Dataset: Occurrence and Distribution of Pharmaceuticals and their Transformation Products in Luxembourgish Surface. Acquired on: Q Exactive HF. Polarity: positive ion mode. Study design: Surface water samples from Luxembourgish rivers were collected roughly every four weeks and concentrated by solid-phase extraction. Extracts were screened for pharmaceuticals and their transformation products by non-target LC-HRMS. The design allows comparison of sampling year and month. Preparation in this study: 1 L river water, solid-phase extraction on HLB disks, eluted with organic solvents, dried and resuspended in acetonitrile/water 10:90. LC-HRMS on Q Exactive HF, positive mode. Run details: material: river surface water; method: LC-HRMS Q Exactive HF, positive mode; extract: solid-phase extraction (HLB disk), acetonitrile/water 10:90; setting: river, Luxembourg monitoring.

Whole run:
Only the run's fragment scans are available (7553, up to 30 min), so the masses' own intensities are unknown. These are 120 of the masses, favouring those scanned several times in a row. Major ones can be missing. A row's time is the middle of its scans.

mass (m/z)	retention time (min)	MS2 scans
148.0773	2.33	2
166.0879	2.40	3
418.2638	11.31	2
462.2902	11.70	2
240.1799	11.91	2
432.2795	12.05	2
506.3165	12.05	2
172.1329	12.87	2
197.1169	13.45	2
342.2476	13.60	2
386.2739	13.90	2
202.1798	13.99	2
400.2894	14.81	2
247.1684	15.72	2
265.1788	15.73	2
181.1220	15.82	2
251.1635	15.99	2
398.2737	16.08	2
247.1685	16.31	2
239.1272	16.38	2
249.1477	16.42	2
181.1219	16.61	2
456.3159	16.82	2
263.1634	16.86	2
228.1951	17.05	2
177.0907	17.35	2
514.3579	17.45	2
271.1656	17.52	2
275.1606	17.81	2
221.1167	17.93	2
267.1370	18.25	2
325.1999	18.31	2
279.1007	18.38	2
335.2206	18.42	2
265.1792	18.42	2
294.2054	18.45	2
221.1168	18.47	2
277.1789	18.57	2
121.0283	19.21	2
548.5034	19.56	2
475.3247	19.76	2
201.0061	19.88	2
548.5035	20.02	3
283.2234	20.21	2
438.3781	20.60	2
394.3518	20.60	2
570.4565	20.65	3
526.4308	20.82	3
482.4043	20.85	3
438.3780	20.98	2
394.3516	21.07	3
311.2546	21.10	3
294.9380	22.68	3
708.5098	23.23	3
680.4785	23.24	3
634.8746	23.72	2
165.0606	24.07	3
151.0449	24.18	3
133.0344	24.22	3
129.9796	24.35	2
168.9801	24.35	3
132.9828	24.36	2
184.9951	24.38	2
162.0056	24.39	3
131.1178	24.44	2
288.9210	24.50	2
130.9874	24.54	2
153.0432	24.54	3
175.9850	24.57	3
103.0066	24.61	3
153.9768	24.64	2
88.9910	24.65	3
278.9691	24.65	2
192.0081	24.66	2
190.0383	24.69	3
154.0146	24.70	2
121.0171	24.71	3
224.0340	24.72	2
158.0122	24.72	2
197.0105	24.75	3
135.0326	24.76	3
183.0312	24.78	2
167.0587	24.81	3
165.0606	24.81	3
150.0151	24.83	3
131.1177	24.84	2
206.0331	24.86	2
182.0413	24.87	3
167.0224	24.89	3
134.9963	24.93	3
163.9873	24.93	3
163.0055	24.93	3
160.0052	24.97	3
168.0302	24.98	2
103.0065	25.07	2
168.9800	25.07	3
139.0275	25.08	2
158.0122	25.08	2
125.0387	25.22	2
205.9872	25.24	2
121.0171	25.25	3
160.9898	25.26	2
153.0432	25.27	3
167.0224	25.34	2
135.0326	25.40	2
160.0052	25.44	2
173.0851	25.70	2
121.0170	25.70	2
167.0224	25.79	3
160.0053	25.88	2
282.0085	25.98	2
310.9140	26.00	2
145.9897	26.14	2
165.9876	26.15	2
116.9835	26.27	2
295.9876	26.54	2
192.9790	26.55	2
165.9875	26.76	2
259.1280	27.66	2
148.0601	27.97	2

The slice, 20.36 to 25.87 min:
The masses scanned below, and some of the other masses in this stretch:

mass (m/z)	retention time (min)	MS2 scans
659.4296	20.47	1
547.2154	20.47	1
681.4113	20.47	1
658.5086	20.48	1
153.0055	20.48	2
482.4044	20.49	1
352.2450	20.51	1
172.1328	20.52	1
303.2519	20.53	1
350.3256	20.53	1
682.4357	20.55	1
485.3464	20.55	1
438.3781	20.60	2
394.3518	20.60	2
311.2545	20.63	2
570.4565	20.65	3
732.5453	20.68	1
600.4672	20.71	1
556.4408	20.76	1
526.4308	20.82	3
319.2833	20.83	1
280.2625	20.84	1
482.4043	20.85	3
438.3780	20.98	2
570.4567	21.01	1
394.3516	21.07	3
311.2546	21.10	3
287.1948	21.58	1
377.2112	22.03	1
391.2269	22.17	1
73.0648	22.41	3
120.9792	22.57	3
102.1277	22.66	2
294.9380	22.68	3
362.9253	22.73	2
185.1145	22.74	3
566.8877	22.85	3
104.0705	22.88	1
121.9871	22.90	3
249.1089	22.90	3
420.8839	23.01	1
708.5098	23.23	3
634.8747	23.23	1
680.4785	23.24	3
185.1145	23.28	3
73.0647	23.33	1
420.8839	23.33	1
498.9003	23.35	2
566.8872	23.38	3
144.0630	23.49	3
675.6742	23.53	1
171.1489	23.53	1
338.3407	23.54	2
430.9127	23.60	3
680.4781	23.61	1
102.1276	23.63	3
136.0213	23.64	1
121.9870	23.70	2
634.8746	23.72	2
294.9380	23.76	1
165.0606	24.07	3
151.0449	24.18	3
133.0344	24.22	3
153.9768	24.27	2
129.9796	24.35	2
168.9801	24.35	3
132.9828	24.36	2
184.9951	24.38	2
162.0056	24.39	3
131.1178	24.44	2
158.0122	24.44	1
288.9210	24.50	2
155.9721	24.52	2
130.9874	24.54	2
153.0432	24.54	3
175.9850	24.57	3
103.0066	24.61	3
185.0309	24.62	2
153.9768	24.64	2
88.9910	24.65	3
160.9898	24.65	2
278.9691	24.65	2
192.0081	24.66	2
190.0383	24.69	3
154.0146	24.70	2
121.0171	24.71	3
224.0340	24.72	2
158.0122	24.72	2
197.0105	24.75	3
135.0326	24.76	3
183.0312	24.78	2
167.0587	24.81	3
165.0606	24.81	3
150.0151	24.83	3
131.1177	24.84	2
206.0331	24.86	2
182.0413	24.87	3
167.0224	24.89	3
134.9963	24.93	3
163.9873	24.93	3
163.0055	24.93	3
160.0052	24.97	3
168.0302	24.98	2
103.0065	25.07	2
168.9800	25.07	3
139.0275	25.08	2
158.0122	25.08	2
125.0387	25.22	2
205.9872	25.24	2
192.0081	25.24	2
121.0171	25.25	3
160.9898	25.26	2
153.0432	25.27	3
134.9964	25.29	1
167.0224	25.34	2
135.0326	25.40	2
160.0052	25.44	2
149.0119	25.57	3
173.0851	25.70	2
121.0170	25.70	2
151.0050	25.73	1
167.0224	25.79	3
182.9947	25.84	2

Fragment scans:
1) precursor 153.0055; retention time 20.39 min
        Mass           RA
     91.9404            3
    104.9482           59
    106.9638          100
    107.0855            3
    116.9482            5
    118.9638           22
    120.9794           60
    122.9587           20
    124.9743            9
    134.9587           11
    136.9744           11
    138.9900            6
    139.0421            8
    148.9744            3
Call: Reads as inorganic or metal-containing ion.

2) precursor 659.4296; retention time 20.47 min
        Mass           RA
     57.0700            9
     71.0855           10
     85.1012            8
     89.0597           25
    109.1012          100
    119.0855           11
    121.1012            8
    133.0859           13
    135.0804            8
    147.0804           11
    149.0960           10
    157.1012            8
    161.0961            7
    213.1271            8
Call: Tentative: Fucoxanthin (C42H58O6, [M+H]+), CC(=O)OC1CC(C)(C)C(=C=CC(C)=CC=CC(C)=CC=CC=C(C)C=CC=C(C)C(=O)CC23OC2(C)CC(O)CC3(C)C)C(C)(O)C1, or a close isomer. Compound class: Lipids and lipid-like molecules / Prenol lipids.
Peak formulas, by exact mass:
213.1271: C15H17O+
161.0961: C11H13O+
157.1012: C12H13+
149.0960: C10H13O+
147.0804: C10H11O+
135.0804: C9H11O+
121.1012: C9H13+
119.0855: C9H11+
109.1012: C8H13+

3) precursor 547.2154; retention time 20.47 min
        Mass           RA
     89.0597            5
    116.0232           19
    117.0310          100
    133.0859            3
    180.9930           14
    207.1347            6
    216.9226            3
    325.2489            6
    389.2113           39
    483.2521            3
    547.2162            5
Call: C27H40NaO6S2+; most likely C27H40O6S2 as [M+Na]+. No structure assigned.
Ranked candidates for C27H40O6S2 [M+Na]+:
diphenyl pentadecane-1,1-disulfonate, CCCCCCCCCCCCCCC(S(=O)(=O)Oc1ccccc1)S(=O)(=O)Oc1ccccc1 0.49
not listed 0.51
Peak formulas, by exact mass:
547.2162: precursor
325.2489: C21H34NaO+
207.1347: C11H20NaO2+
180.9930: C6H6NaO3S+
117.0310: C6H6NaO+
116.0232: C6H5NaO+•

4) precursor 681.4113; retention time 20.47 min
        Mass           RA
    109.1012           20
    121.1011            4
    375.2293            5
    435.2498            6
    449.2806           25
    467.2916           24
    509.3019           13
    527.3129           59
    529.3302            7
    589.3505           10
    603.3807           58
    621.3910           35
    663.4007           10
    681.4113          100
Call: Appears at about the same time as scan 2, and the two masses fit one molecule, C42H58O6, as [M+H]+ there and [M+Na]+ here. [M+Na]+ of C42H58O6; best candidate, uncertain: Fucoxanthin, CC(=O)OC1CC(C)(C)C(=C=CC(C)=CC=CC(C)=CC=CC=C(C)C=CC=C(C)C(=O)CC23OC2(C)CC(O)CC3(C)C)C(C)(O)C1. Class: Prenol lipids.
Ranked candidates for C42H58O6 [M+Na]+:
Fucoxanthin, CC(=O)OC1CC(C)(C)C(=C=CC(C)=CC=CC(C)=CC=CC=C(C)C=CC=C(C)C(=O)CC23OC2(C)CC(O)CC3(C)C)C(C)(O)C1 0.57
not listed 0.43
Peak formulas, by exact mass:
681.4113: precursor
663.4007: C42H56NaO5+
621.3910: C40H54NaO4+
121.1011: C9H13+
109.1012: C8H13+

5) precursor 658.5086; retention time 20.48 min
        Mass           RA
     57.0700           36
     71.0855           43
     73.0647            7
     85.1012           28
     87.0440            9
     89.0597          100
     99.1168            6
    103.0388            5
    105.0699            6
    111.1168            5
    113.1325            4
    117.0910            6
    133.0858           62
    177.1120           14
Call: [M+NH4]+ of C33H68O11; a weak lead is C13-Alcohol-10-ethoxylate, CCCCCCCCCCCCCOCCOCCOCCOCCOCCOCCOCCOCCOCCOCCO or something close to it. Class: Organooxygen compounds.
Ranked candidates for C33H68O11 [M+NH4]+:
C13-Alcohol-10-ethoxylate, CCCCCCCCCCCCCOCCOCCOCCOCCOCCOCCOCCOCCOCCOCCO 0.38
CC(C)CCCCCCCCCCOCCOCCOCCOCCOCCOCCOCCOCCOCCOCCO 0.04
not listed 0.58
Peak formulas, by exact mass:
177.1120: C8H17O4+
133.0858: C6H13O3+
117.0910: C6H13O2+
113.1325: C8H17+
111.1168: C8H15+
105.0699: C8H9+
103.0388: C4H7O3+
99.1168: C7H15+
89.0597: C4H9O2+
87.0440: C4H7O2+
85.1012: C6H13+
73.0647: C4H9O+
71.0855: C5H11+
57.0700: C4H9+

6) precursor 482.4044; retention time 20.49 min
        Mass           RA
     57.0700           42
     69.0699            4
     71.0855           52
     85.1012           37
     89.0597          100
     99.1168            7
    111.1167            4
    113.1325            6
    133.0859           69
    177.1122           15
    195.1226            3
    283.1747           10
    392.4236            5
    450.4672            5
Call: C25H56NO7+; most likely C25H52O7 as [M+NH4]+. No structure assigned. Class: Organooxygen compounds.
Peak formulas, by exact mass:
283.1747: C12H27O7+
113.1325: C8H17+
99.1168: C7H15+
85.1012: C6H13+
71.0855: C5H11+
57.0700: C4H9+

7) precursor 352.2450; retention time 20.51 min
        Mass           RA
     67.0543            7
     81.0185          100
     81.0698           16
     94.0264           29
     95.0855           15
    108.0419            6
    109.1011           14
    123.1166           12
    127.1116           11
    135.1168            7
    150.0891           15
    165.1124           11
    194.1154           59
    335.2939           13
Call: C18H35NNaO4+; most likely C18H35NO4 as [M+Na]+. No structure assigned.
Ranked candidates for C18H35NO4 [M+Na]+:
CCCCCCCCC1OOC(CCCCCCCC(N)=O)O1 (in silico) 0.19
not listed 0.81
Peak formulas, by exact mass:
194.1154: C9H17NNaO2+
165.1124: C7H17O4+
150.0891: C7H13NNaO+
135.1168: C10H15+
127.1116: C8H15O+
123.1166: C9H15+
109.1011: C8H13+
108.0419: C4H7NNaO+
95.0855: C7H11+
94.0264: C3H5NNaO+
81.0698: C6H9+
67.0543: C5H7+

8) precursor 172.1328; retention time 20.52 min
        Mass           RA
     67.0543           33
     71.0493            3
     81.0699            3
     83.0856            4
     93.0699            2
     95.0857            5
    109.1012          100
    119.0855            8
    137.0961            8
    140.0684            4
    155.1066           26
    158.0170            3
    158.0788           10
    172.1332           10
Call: The ion is C9H18NO2+.
Peak formulas, by exact mass:
172.1332: precursor
155.1066: C9H15O2+
137.0961: C9H13O+
119.0855: C9H11+
109.1012: C8H13+
95.0857: C7H11+
83.0856: C6H11+
67.0543: C5H7+

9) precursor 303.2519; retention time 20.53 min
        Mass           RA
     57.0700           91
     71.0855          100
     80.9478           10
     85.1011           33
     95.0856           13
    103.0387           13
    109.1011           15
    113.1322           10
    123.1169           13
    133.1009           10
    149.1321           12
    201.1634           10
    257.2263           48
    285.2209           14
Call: C17H35O4+; most likely C17H34O4 as [M+H]+. No structure assigned.
Peak formulas, by exact mass:
201.1634: C15H21+
149.1321: C11H17+
133.1009: C10H13+
123.1169: C9H15+
113.1322: C8H17+
109.1011: C8H13+
103.0387: C4H7O3+
95.0856: C7H11+
85.1011: C6H13+
71.0855: C5H11+
57.0700: C4H9+

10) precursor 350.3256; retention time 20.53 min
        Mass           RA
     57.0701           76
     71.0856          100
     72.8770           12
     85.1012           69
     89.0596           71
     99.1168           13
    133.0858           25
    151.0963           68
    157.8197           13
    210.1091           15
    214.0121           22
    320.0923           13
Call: [M+NH4]+ of C19H40O4; a weak lead is 2-[2-(2-tridecoxyethoxy)ethoxy]ethanol, CCCCCCCCCCCCCOCCOCCOCCO or something close to it. Class: Organooxygen compounds.
Peak formulas, by exact mass:
151.0963: C6H15O4+
99.1168: C7H15+
85.1012: C6H13+
71.0856: C5H11+
57.0701: C4H9+

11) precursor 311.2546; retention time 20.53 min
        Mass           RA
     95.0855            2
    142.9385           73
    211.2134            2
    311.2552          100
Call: The ion is C17H36NaO3+. This ion alone may not settle the call.

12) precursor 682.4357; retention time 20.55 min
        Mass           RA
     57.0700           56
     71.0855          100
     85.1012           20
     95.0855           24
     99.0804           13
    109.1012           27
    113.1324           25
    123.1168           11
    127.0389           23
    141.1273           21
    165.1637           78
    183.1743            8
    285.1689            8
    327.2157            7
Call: Ion formula probably C33H64NO13+.
Peak formulas, by exact mass:
327.2157: C18H31O5+
285.1689: C15H25O5+
183.1743: C12H23O+
165.1637: C12H21+
141.1273: C9H17O+
127.0389: C6H7O3+
123.1168: C9H15+
113.1324: C8H17+
109.1012: C8H13+
99.0804: C6H11O+
95.0855: C7H11+
85.1012: C6H13+
71.0855: C5H11+
57.0700: C4H9+

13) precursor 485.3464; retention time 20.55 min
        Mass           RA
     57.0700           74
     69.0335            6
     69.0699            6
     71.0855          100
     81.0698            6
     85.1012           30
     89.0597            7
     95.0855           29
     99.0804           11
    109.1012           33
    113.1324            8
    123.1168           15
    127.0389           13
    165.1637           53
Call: Ion formula probably C27H49O7+.
Peak formulas, by exact mass:
165.1637: C12H21+
127.0389: C6H7O3+
123.1168: C9H15+
113.1324: C8H17+
109.1012: C8H13+
99.0804: C6H11O+
95.0855: C7H11+
85.1012: C6H13+
81.0698: C6H9+
71.0855: C5H11+
69.0699: C5H9+
69.0335: C4H5O+
57.0700: C4H9+

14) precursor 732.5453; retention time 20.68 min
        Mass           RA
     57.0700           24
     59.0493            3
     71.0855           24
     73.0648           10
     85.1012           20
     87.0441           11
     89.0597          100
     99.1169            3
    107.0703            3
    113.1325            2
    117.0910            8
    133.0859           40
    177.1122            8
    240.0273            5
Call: C36H78NO13+; most likely C36H74O13 as [M+NH4]+. No structure assigned. Class: Organooxygen compounds.
Ranked candidates for C36H74O13 [M+NH4]+:
CCCCCCCCCCCCOCCOCCOCCOCCOCCOCCOCCOCCOCCOCCOCCOCCO 0.46
not listed 0.54
Peak formulas, by exact mass:
177.1122: C8H17O4+
133.0859: C6H13O3+
117.0910: C6H13O2+
89.0597: C4H9O2+
87.0441: C4H7O2+
85.1012: C6H13+
73.0648: C4H9O+
71.0855: C5H11+
57.0700: C4H9+

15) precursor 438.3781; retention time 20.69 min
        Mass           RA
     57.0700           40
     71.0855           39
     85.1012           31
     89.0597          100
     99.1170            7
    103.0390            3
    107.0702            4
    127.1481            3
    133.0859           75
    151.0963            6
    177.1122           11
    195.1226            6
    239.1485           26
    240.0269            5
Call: C23H52NO6+; most likely C23H48O6 as [M+NH4]+. No structure assigned. Class: Organooxygen compounds.
Peak formulas, by exact mass:
239.1485: C10H23O6+
195.1226: C8H19O5+
151.0963: C6H15O4+
99.1170: C7H15+
85.1012: C6H13+
71.0855: C5H11+
57.0700: C4H9+

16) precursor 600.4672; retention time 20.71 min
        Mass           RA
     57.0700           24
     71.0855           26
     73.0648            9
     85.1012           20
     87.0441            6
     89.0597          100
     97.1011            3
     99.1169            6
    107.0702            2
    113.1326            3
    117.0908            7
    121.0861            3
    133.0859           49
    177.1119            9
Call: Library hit: Polidocanol; C30H62O10; [M+NH4]+; CCCCCCCCCCCCOCCOCCOCCOCCOCCOCCOCCOCCOCCO. Branching and double-bond position are not determined by this spectrum. Compound class: Organic oxygen compounds / Organooxygen compounds.
Peak formulas, by exact mass:
177.1119: C8H17O4+
133.0859: C6H13O3+
117.0908: C6H13O2+
113.1326: C8H17+
107.0702: C4H11O3+
99.1169: C7H15+
97.1011: C7H13+
89.0597: C4H9O2+
87.0441: C4H7O2+
85.1012: C6H13+
73.0648: C4H9O+
71.0855: C5H11+
57.0700: C4H9+

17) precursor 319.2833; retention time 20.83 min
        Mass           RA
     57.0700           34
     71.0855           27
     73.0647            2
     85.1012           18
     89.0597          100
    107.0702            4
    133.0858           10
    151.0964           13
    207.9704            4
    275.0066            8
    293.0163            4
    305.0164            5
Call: [M+H]+, C18H38O4, CCCCCCCCCCCCOCCOCCOCCO, Triethylene Glycol Monododecyl Ether [level 2] Branching and double-bond position are not determined by this spectrum.
Peak formulas, by exact mass:
151.0964: C6H15O4+
107.0702: C4H11O3+
85.1012: C6H13+
73.0647: C4H9O+
71.0855: C5H11+
57.0700: C4H9+

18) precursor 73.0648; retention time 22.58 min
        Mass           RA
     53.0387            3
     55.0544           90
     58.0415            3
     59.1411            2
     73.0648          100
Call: C4H9O+; most likely C4H8O as [M+H]+. No structure assigned. Class: Organooxygen compounds.
Ranked candidates for C4H8O [M+H]+:
Butanone, CCC(C)=O 0.47
2-methylpropanal, CC(C)C=O 0.11
not listed 0.42
Peak formulas, by exact mass:
73.0648: precursor
55.0544: C4H7+

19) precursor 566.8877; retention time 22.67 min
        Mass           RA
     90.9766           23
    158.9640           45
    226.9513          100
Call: Reads as salt cluster ion.

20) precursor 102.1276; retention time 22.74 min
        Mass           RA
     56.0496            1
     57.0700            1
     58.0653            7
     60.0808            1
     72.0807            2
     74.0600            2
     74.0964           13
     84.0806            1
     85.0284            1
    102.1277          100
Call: Likely Triethylamine, CCN(CC)CC (C6H15N, [M+H]+). Class: Organonitrogen compounds.
Ranked candidates for C6H15N [M+H]+:
Triethylamine, CCN(CC)CC 0.76
not listed 0.24
Peak formulas, by exact mass:
102.1277: precursor
74.0964: C4H12N+
72.0807: C4H10N+
58.0653: C3H8N+
57.0700: C4H9+

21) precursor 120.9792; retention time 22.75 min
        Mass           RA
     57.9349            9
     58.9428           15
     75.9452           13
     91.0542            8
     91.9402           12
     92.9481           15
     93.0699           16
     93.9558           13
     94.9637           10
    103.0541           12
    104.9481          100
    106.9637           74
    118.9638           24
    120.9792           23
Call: Reads as inorganic or metal-containing ion.

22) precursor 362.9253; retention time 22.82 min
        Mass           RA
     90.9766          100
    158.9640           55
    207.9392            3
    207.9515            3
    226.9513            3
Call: Reads as salt cluster ion.

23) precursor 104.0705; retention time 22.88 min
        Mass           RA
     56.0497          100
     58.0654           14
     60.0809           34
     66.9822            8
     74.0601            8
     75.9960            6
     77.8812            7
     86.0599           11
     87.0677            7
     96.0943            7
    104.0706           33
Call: C4H10NO2+; most likely C4H9NO2 as [M+H]+. No structure assigned.
Peak formulas, by exact mass:
104.0706: precursor
86.0599: C4H8NO+
74.0601: C3H8NO+
60.0809: C3H10N+
58.0654: C3H8N+
56.0497: C3H6N+

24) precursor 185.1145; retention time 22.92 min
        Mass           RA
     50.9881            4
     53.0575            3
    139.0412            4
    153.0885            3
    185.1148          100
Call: Ion formula probably C8H18NaO3+. A better scan would help confirm this.

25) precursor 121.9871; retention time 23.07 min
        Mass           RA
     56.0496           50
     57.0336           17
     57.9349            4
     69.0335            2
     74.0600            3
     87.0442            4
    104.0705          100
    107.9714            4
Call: Reads as inorganic or metal-containing ion. A better scan would help confirm this.

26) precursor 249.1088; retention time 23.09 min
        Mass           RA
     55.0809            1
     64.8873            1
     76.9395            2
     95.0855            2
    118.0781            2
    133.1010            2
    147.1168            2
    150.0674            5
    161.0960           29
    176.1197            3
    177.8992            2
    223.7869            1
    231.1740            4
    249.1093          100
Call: Fragments with one fitting formula: 147.1168 C11H15+, 133.1010 C10H13+, 95.0855 C7H11+.

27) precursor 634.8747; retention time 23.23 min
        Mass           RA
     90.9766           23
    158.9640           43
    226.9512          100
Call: Reads as salt cluster ion.

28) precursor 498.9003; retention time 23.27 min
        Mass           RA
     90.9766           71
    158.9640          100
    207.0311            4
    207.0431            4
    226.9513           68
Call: Reads as salt cluster ion.

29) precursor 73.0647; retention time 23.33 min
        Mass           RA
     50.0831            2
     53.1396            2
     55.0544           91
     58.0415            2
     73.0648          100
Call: C4H9O+; most likely C4H8O as [M+H]+. No structure assigned. Class: Organooxygen compounds.
Ranked candidates for C4H8O [M+H]+:
Butanone, CCC(C)=O 0.47
2-methylpropanal, CC(C)C=O 0.11
not listed 0.42
Peak formulas, by exact mass:
73.0648: precursor
55.0544: C4H7+

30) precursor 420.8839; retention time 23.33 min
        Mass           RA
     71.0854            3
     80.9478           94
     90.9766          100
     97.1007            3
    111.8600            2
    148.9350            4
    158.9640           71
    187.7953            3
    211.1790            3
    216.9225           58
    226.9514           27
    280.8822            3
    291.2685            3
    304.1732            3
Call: Reads as inorganic or metal-containing ion.

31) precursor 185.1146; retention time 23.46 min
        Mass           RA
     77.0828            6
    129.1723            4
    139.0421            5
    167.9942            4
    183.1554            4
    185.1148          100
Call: Ion formula probably C8H18NaO3+. A better scan would help confirm this.

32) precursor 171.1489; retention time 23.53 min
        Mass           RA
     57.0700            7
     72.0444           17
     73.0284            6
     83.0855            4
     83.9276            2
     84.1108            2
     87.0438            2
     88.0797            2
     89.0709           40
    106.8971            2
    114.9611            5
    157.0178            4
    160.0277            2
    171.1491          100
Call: Ion formula probably C9H19N2O+. This spectrum alone may not be enough to confirm it.
Ranked candidates for C9H18N2O [M+H]+:
3-Cyclohexyl-1,1-dimethylurea, CN(C)C(=O)NC1CCCCC1 0.46
not listed 0.54
Peak formulas, by exact mass:
171.1491: precursor
89.0709: C3H9N2O+
83.0855: C6H11+
72.0444: C3H6NO+
57.0700: C4H9+

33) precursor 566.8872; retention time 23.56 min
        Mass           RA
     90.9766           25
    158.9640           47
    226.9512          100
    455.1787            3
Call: Reads as salt cluster ion.

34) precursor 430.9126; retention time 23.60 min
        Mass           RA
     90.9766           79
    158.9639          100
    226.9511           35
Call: Reads as salt cluster ion.

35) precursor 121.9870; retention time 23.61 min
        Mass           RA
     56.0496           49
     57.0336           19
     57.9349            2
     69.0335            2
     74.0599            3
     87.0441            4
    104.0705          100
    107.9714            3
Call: Reads as inorganic or metal-containing ion. A better scan would help confirm this.

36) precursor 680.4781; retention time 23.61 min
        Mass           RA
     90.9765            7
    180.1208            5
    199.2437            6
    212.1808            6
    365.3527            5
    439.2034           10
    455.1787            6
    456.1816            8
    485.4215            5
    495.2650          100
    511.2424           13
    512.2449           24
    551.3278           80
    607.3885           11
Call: [M+NH4]+ of C42H63O4P; a weak lead is Tris(2,4-di-tert-butylphenyl)phosphate, CC(C)(C)c1ccc(OP(=O)(Oc2ccc(C(C)(C)C)cc2C(C)(C)C)Oc2ccc(C(C)(C)C)cc2C(C)(C)C)c(C(C)(C)C)c1 or something close to it.
Ranked candidates for C42H63O4P [M+NH4]+:
Tris(2,4-di-tert-butylphenyl)phosphate, CC(C)(C)c1ccc(OP(=O)(Oc2ccc(C(C)(C)C)cc2C(C)(C)C)Oc2ccc(C(C)(C)C)cc2C(C)(C)C)c(C(C)(C)C)c1 0.32
tris(3,5-ditert-butylphenyl) phosphate, CC(C)(C)c1cc(OP(=O)(Oc2cc(C(C)(C)C)cc(C(C)(C)C)c2)Oc2cc(C(C)(C)C)cc(C(C)(C)C)c2)cc(C(C)(C)C)c1 0.04
not listed 0.64
Peak formulas, by exact mass:
607.3885: C38H56O4P+
551.3278: C34H48O4P+
495.2650: C30H40O4P+
439.2034: C26H32O4P+

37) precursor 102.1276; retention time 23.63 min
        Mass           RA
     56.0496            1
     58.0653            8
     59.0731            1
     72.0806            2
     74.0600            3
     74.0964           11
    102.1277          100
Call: Likely Triethylamine, CCN(CC)CC (C6H15N, [M+H]+). Class: Organonitrogen compounds.
Ranked candidates for C6H15N [M+H]+:
Triethylamine, CCN(CC)CC 0.77
not listed 0.23
Peak formulas, by exact mass:
102.1277: precursor
74.0964: C4H12N+
72.0806: C4H10N+
58.0653: C3H8N+

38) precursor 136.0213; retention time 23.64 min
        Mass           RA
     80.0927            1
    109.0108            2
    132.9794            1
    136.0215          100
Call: The ion is C7H6NS+.

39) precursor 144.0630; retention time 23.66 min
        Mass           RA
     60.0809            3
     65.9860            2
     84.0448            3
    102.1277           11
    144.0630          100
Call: Ion formula probably C4H11NNaO3+.

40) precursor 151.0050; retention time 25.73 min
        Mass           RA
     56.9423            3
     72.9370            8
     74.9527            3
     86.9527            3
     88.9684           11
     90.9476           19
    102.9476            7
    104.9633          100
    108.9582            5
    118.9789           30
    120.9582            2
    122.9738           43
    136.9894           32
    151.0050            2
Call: Reads as inorganic or metal-containing ion.

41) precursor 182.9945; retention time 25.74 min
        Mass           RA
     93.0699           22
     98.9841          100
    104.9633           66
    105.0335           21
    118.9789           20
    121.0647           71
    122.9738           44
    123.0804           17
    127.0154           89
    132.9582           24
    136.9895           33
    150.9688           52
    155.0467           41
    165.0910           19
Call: Reads as iron adduct ion (FeC3H11O5+).

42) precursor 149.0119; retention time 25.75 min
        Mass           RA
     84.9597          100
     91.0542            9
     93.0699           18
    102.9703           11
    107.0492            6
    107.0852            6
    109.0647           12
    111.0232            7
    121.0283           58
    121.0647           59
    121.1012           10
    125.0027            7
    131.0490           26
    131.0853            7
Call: Reads as inorganic or metal-containing ion. A better scan would help confirm this.

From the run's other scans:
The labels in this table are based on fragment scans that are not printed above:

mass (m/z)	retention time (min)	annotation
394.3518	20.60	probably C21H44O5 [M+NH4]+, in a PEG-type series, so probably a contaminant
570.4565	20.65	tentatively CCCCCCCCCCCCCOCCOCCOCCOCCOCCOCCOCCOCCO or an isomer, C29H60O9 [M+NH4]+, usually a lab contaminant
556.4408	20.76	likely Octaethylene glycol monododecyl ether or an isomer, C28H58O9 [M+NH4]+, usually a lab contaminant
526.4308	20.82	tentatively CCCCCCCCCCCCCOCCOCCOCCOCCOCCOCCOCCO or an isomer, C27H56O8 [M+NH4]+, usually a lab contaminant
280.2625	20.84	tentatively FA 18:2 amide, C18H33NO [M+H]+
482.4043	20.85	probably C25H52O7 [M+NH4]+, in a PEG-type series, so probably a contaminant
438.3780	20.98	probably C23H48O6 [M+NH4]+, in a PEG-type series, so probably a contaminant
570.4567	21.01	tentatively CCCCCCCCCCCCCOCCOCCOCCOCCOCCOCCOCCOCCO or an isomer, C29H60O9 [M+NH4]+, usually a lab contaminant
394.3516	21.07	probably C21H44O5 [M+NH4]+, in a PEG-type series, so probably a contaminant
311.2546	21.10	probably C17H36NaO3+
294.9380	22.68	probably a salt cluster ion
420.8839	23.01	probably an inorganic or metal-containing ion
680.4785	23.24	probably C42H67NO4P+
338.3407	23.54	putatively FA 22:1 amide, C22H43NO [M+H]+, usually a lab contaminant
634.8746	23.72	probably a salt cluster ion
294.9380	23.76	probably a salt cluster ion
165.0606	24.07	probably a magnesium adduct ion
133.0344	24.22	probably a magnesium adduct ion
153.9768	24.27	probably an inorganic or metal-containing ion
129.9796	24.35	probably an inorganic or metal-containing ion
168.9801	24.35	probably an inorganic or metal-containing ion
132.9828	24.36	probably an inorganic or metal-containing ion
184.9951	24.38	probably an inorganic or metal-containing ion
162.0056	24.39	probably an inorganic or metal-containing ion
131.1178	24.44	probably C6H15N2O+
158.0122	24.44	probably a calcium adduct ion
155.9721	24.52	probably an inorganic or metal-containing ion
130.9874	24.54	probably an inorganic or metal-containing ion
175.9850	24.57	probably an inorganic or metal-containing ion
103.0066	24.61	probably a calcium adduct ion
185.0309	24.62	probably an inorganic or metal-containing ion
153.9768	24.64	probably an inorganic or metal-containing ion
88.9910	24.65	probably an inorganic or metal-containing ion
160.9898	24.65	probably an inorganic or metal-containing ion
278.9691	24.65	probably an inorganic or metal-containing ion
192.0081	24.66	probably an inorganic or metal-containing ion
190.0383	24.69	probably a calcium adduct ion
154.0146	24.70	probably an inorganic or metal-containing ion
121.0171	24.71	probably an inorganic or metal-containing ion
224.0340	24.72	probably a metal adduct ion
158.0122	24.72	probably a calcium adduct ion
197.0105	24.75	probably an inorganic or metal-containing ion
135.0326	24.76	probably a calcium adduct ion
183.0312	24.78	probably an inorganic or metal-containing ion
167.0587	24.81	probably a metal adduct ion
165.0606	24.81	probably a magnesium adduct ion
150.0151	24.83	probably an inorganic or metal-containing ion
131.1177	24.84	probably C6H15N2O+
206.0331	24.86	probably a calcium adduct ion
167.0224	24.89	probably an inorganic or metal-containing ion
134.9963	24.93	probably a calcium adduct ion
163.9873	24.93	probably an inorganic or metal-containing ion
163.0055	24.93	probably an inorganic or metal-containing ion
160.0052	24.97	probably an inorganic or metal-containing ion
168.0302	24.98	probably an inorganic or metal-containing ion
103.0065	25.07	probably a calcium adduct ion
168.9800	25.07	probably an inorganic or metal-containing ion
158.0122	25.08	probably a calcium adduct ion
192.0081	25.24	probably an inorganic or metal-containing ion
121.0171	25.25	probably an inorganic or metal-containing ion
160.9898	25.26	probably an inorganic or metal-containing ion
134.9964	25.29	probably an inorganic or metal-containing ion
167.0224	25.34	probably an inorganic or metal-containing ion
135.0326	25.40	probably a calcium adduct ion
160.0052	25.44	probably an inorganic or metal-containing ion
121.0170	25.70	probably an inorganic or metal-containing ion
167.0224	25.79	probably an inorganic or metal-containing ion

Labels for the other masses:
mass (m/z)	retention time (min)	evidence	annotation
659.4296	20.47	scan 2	tentatively Fucoxanthin or an isomer, C42H58O6 [M+H]+
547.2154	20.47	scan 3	probably C27H40O6S2 [M+Na]+
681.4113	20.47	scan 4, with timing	probably [M+Na]+ of the molecule that gives 659.4296 (tentatively Fucoxanthin or an isomer)
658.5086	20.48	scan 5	tentatively C13-Alcohol-10-ethoxylate or an isomer, C33H68O11 [M+NH4]+, usually a lab contaminant
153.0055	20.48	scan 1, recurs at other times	probably an inorganic or metal-containing ion (perhaps background, or a peak's tail)
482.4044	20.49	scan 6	probably C25H52O7 [M+NH4]+, in a PEG-type series, so probably a contaminant
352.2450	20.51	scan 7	probably C18H35NO4 [M+Na]+
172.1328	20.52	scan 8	C9H18NO2+
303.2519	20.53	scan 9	probably C17H34O4 [M+H]+
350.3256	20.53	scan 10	tentatively 2-[2-(2-tridecoxyethoxy)ethoxy]ethanol or an isomer, C19H40O4 [M+NH4]+, usually a lab contaminant
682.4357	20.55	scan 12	tentatively C33H64NO13+
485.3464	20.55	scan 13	tentatively C27H49O7+
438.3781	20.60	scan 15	probably C23H48O6 [M+NH4]+, in a PEG-type series, so probably a contaminant
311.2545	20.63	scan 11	probably C17H36NaO3+
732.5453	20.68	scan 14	probably C36H74O13 [M+NH4]+, in a PEG-type series, so probably a contaminant
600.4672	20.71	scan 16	putatively Polidocanol or an isomer, C30H62O10 [M+NH4]+, usually a lab contaminant
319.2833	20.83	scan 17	putatively Triethylene Glycol Monododecyl Ether or an isomer, C18H38O4 [M+H]+, usually a lab contaminant
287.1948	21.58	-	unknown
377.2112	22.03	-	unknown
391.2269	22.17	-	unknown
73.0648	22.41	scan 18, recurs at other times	probably C4H8O [M+H]+ (perhaps background, or a peak's tail)
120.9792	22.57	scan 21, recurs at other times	probably an inorganic or metal-containing ion (perhaps background, or a peak's tail)
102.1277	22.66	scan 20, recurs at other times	likely Triethylamine, C6H15N [M+H]+, usually a lab contaminant (perhaps background, or a peak's tail)
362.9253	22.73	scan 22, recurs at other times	probably a salt cluster ion (perhaps background, or a peak's tail)
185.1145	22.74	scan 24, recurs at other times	tentatively C8H18NaO3+ (perhaps background, or a peak's tail)
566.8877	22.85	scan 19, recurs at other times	probably a salt cluster ion (perhaps background, or a peak's tail)
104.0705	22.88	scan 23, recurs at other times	probably C4H9NO2 [M+H]+ (perhaps background, or a peak's tail)
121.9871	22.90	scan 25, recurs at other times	probably an inorganic or metal-containing ion (perhaps background, or a peak's tail)
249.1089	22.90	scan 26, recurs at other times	unknown (perhaps background, or a peak's tail)
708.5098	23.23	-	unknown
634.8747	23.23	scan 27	probably a salt cluster ion
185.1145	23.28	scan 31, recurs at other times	tentatively C8H18NaO3+ (perhaps background, or a peak's tail)
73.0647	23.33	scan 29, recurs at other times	probably C4H8O [M+H]+ (perhaps background, or a peak's tail)
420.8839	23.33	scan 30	probably an inorganic or metal-containing ion
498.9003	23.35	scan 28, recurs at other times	probably a salt cluster ion (perhaps background, or a peak's tail)
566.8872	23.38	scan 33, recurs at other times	probably a salt cluster ion (perhaps background, or a peak's tail)
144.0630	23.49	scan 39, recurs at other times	tentatively C4H11NNaO3+ (perhaps background, or a peak's tail)
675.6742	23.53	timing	probably [2M+H]+ of the molecule that gives 338.3407 (putatively FA 22:1 amide), usually a lab contaminant
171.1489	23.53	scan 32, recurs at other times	tentatively C9H19N2O+ (perhaps background, or a peak's tail)
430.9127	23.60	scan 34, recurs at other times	probably a salt cluster ion (perhaps background, or a peak's tail)
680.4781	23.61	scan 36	tentatively Tris(2,4-di-tert-butylphenyl)phosphate or an isomer, C42H63O4P [M+NH4]+, usually a lab contaminant
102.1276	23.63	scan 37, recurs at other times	likely Triethylamine, C6H15N [M+H]+, usually a lab contaminant (perhaps background, or a peak's tail)
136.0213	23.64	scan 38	probably C7H6NS+
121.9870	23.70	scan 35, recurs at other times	probably an inorganic or metal-containing ion (perhaps background, or a peak's tail)
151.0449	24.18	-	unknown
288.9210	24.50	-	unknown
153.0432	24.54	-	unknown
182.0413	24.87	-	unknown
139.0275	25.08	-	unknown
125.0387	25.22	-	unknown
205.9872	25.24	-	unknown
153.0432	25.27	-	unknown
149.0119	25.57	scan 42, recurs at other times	probably an inorganic or metal-containing ion (perhaps background, or a peak's tail)
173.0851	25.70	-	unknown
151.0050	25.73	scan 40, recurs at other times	probably an inorganic or metal-containing ion (perhaps background, or a peak's tail)
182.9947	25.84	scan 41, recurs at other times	probably an iron adduct ion (perhaps background, or a peak's tail)

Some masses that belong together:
- At 20.47 min, 2 masses probably come from one molecule, tentatively Fucoxanthin or an isomer (C42H58O6): 659.4296 [M+H]+ and 681.4113 [M+Na]+.
- At 23.54 min, 2 masses probably come from one molecule, putatively FA 22:1 amide (C22H43NO), usually a lab contaminant: 338.3407 [M+H]+ and 675.6742 [2M+H]+.